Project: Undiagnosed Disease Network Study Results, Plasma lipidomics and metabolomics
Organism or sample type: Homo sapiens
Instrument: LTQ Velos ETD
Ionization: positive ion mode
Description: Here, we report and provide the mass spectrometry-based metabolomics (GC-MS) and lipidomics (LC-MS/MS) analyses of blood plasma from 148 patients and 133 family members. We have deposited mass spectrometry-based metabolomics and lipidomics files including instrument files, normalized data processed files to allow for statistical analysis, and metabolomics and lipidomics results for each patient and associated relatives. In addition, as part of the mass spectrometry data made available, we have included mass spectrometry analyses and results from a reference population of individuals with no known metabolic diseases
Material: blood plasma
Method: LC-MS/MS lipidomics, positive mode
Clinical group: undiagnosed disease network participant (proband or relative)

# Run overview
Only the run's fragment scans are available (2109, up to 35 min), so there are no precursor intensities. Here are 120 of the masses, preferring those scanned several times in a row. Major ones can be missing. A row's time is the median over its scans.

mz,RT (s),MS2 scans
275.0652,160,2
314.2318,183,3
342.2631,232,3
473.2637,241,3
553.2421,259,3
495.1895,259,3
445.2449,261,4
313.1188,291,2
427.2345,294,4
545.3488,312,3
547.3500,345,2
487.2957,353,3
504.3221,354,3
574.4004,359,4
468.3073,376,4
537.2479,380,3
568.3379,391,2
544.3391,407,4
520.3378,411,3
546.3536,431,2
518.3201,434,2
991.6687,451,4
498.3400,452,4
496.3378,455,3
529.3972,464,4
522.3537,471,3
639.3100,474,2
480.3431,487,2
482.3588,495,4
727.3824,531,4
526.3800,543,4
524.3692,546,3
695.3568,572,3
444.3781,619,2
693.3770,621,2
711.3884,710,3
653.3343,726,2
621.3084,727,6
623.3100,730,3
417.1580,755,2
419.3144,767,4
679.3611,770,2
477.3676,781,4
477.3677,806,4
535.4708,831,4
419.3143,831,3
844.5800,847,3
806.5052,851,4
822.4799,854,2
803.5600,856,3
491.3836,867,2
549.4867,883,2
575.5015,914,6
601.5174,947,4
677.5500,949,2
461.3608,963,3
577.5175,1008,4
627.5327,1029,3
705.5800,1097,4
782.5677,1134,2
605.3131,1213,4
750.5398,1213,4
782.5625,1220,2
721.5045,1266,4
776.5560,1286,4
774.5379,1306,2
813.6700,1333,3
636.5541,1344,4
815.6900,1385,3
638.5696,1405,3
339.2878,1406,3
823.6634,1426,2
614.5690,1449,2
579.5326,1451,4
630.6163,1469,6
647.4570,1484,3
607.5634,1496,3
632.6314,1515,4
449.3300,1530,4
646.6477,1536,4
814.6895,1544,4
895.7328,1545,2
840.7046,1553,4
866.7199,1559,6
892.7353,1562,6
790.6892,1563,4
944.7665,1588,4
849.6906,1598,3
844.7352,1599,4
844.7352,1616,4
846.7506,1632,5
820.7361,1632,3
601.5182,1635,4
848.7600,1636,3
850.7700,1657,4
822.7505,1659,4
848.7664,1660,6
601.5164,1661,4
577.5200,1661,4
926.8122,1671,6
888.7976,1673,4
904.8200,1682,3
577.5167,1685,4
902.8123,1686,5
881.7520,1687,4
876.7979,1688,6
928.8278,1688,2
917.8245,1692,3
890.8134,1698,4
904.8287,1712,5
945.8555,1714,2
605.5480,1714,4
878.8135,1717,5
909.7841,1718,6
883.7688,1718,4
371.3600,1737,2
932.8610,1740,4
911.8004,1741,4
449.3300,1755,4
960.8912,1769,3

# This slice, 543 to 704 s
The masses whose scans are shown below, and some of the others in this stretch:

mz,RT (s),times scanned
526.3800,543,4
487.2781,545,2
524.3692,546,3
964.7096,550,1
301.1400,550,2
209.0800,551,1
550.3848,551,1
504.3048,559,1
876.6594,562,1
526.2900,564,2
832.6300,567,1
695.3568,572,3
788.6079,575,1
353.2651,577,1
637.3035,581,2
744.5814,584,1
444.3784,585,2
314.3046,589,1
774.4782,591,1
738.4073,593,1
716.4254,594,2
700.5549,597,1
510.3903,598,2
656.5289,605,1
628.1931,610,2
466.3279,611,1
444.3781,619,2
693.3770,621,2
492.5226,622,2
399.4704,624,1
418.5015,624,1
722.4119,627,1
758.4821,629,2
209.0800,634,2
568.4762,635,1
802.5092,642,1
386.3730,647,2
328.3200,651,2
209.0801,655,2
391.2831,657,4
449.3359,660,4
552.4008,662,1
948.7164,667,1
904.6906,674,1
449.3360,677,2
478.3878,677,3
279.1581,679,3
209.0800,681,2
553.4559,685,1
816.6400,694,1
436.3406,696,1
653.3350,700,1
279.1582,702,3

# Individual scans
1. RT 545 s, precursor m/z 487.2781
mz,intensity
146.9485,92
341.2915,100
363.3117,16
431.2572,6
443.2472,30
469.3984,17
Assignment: Tentative composition C23H45NaO7P+. This scan alone may not settle the call.

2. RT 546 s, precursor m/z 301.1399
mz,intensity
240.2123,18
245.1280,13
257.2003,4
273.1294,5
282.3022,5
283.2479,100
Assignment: Tentative composition C16H22NaO4+. This scan alone may not settle the call.

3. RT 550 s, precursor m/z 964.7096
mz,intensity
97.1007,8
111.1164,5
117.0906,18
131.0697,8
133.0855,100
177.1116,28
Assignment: C48H102NO17+; most likely C48H98O17 as [M+NH4]+. No structure assigned. Class: Organooxygen compounds.
Ranked candidates for C48H98O17 [M+NH4]+: CCCCCCCCCCCCCCCCOCCOCCOCCOCCOCCOCCOCCOCCOCCOCCOCCOCCOCCOCCOCCOCCO 0.47; something else 0.53
Assigned peaks: 97.1007 C7H13+; 111.1164 C8H15+; 117.0906 C6H13O2+; 131.0697 C6H11O3+; 133.0855 C6H13O3+; 177.1116 C8H17O4+

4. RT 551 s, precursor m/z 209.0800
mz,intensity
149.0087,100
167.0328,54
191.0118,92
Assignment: Tentative composition C11H13O4+. This scan alone may not settle the call. Some main peaks are unassigned, so the spectrum may be mixed.

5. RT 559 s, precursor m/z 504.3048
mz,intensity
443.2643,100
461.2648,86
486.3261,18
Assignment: Composition C23H48NNaO7P+; not identified further. This scan alone may not settle the call. Some main peaks are unassigned, so the spectrum may be mixed.

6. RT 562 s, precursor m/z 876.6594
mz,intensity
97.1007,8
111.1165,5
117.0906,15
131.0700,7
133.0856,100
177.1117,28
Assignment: C44H94NO15+; most likely C44H90O15 as [M+NH4]+. No structure assigned. Class: Organooxygen compounds.
Ranked candidates for C44H90O15 [M+NH4]+: CCCCCCCCCCCCCCCCOCCOCCOCCOCCOCCOCCOCCOCCOCCOCCOCCOCCOCCOCCO 0.48; something else 0.52
Assigned peaks: 97.1007 C7H13+; 111.1165 C8H15+; 117.0906 C6H13O2+; 131.0700 C6H11O3+; 133.0856 C6H13O3+; 177.1117 C8H17O4+

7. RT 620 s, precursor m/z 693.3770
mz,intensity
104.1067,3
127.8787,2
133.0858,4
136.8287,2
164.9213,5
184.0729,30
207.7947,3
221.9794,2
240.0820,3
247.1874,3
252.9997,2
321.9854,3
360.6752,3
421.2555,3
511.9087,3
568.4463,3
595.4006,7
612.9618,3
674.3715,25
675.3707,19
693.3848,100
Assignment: Neutral losses: H3PO4 to 595.4006. By mass alone: 133.0858 C6H13O3+, 104.1067 C5H14NO+. Formula: undetermined. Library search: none.

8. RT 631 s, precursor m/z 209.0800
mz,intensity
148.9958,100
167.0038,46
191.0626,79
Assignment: Tentative composition C11H13O4+. Some main peaks are unassigned, so the spectrum may be mixed.

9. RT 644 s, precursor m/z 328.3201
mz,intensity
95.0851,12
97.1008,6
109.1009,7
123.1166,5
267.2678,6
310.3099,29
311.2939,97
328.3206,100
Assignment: [M+H]+ of C20H41NO2; probably NAE 18:0, CCCCCCCCCCCCCCCCCC(=O)NCCO or a near isomer. Class: Organonitrogen compounds.
Assigned peaks: 95.0851 C7H11+; 97.1008 C7H13+; 109.1009 C8H13+; 123.1166 C9H15+; 267.2678 C18H35O+ (C2H7NO lost); 310.3099 C20H40NO+ (H2O lost); 311.2939 C20H39O2+ (NH3 lost); 328.3206 precursor

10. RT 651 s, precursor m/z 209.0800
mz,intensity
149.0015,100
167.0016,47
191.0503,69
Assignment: Tentative composition C11H13O4+. This scan alone may not settle the call. Some main peaks are unassigned, so the spectrum may be mixed.

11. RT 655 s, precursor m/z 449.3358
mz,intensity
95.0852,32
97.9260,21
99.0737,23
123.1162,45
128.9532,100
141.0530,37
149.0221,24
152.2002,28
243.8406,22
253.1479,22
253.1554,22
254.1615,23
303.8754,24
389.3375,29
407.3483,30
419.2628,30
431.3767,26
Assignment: Tentative composition C26H45N2O4+. This scan alone may not settle the call.

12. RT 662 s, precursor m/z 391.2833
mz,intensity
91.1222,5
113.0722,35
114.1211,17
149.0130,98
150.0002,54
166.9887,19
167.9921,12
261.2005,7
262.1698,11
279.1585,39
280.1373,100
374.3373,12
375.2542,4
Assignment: Composition C24H39O4+; not identified further. This scan alone may not settle the call. Some main peaks are unassigned, so the spectrum may be mixed.

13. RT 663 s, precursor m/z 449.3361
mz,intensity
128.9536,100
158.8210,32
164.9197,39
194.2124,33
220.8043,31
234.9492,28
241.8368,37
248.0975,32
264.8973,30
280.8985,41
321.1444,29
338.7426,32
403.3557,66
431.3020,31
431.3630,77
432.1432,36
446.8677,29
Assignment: Tentative composition C26H45N2O4+. This scan alone may not settle the call.

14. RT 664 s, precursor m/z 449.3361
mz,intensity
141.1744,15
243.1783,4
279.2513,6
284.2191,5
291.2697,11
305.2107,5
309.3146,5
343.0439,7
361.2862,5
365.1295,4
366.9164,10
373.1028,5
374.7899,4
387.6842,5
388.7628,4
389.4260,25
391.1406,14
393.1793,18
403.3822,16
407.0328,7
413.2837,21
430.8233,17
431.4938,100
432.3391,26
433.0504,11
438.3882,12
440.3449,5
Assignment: Tentative composition C26H45N2O4+. This scan alone may not settle the call. Some main peaks are unassigned, so the spectrum may be mixed.

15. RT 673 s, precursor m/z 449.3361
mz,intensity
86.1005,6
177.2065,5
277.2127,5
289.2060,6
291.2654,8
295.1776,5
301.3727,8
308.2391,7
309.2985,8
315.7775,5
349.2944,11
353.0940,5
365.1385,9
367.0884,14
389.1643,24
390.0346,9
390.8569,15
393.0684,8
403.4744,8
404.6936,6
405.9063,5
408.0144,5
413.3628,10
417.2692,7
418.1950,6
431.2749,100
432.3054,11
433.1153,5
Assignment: Tentative composition C26H45N2O4+. This scan alone may not settle the call. Some main peaks are unassigned, so the spectrum may be mixed.

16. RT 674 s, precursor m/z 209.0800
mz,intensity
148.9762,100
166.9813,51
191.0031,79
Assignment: Tentative composition C11H13O4+. This scan alone may not settle the call. Some main peaks are unassigned, so the spectrum may be mixed.

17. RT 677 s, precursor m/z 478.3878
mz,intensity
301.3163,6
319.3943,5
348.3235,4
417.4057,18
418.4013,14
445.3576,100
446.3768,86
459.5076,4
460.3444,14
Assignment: Tentative composition C29H52NO4+.

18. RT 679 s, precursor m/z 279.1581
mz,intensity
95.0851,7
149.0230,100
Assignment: [M+H]+ of C16H22O4; a weak lead is Dibutyl phthalate, CCCCOC(=O)c1ccccc1C(=O)OCCCC or something close to it. Class: Benzene and substituted derivatives.
Assigned peaks: 95.0851 C7H11+; 149.0230 C8H5O3+

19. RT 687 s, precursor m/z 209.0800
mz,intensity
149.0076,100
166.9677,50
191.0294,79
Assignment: Tentative composition C11H13O4+. Some main peaks are unassigned, so the spectrum may be mixed.

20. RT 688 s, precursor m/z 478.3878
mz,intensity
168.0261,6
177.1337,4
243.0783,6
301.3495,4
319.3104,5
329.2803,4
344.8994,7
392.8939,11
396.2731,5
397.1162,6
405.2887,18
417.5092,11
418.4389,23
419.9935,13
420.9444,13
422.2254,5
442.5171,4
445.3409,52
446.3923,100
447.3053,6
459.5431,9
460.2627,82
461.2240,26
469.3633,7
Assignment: Tentative composition C29H52NO4+. This scan alone may not settle the call. Some main peaks are unassigned, so the spectrum may be mixed.

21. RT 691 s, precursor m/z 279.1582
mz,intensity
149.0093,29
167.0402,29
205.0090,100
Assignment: Composition C16H23O4+; not identified further. This scan alone may not settle the call. Some main peaks are unassigned, so the spectrum may be mixed.

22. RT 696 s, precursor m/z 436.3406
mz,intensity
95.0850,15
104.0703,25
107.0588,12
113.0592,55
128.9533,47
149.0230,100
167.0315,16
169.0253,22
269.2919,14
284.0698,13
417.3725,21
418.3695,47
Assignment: Composition C26H46NO4+; not identified further. Class: Benzene and substituted derivatives.
Assigned peaks: 95.0850 C7H11+; 113.0592 C6H9O2+; 149.0230 C8H5O3+

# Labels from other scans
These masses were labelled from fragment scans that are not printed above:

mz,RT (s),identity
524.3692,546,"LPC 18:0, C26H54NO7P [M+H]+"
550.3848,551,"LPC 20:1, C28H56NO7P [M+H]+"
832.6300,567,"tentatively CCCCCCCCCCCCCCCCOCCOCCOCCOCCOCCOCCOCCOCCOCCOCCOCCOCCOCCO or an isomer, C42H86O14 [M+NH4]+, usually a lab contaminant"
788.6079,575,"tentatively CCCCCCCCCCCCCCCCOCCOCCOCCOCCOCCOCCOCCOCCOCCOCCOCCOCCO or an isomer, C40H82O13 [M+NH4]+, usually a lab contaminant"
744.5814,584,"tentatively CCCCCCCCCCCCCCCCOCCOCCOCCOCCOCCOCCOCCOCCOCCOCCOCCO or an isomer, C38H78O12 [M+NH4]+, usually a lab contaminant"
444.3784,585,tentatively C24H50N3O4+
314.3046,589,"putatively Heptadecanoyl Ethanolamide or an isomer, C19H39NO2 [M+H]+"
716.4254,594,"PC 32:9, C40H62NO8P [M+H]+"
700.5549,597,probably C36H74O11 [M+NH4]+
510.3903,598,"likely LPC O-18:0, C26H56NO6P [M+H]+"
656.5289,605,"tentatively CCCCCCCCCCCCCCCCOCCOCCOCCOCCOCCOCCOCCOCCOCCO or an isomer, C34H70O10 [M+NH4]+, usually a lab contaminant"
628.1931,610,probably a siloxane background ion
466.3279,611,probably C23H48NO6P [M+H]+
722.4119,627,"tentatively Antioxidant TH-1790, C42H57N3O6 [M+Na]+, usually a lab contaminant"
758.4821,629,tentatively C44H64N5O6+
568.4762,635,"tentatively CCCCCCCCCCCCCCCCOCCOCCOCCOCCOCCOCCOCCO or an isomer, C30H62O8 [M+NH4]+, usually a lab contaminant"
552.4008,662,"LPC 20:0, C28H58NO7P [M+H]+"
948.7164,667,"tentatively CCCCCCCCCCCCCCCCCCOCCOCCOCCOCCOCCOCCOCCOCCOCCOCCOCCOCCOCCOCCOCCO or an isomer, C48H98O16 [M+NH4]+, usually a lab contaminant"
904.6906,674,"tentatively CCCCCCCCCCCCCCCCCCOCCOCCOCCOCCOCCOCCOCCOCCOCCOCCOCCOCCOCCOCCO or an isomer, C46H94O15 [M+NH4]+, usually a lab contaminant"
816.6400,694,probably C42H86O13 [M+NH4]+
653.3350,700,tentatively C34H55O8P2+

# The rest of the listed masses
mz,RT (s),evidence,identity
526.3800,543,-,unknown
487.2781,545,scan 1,tentatively C23H45NaO7P+
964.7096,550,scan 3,probably C48H98O17 [M+NH4]+
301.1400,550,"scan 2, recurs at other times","tentatively C16H22NaO4+ (perhaps background, or a peak's tail)"
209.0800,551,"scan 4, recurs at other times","tentatively C11H13O4+ (the spectrum may be mixed) (perhaps background, or a peak's tail)"
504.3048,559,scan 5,probably C23H48NNaO7P+ (the spectrum may be mixed)
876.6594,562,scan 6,probably C44H90O15 [M+NH4]+
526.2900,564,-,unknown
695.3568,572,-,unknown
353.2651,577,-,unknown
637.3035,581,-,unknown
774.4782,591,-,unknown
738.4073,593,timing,probably [M+Na]+ of the molecule that gives 716.4254 (PC 32:9)
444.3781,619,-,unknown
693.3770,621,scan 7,unknown
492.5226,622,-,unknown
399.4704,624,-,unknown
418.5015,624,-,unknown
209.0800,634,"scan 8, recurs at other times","tentatively C11H13O4+ (the spectrum may be mixed) (perhaps background, or a peak's tail)"
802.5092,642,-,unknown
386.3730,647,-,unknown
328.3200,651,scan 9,"likely NAE 18:0 or an isomer, C20H41NO2 [M+H]+"
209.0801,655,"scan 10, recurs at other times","tentatively C11H13O4+ (the spectrum may be mixed) (perhaps background, or a peak's tail)"
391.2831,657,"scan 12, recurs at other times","probably C24H39O4+ (the spectrum may be mixed) (perhaps background, or a peak's tail)"
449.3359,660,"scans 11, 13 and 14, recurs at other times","tentatively C26H45N2O4+ (perhaps background, or a peak's tail)"
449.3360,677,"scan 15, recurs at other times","tentatively C26H45N2O4+ (the spectrum may be mixed) (perhaps background, or a peak's tail)"
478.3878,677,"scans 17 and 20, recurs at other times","tentatively C29H52NO4+ (perhaps background, or a peak's tail)"
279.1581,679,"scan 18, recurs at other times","tentatively Dibutyl phthalate or an isomer, C16H22O4 [M+H]+, usually a lab contaminant (perhaps background, or a peak's tail)"
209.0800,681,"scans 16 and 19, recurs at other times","tentatively C11H13O4+ (the spectrum may be mixed) (perhaps background, or a peak's tail)"
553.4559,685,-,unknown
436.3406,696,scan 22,C26H46NO4+
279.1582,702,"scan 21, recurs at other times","probably C16H23O4+ (the spectrum may be mixed) (perhaps background, or a peak's tail)"

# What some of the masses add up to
- At 594 s, 2 masses probably come from one molecule, PC 32:9 (C40H62NO8P): 716.4254 [M+H]+ and 738.4073 [M+Na]+.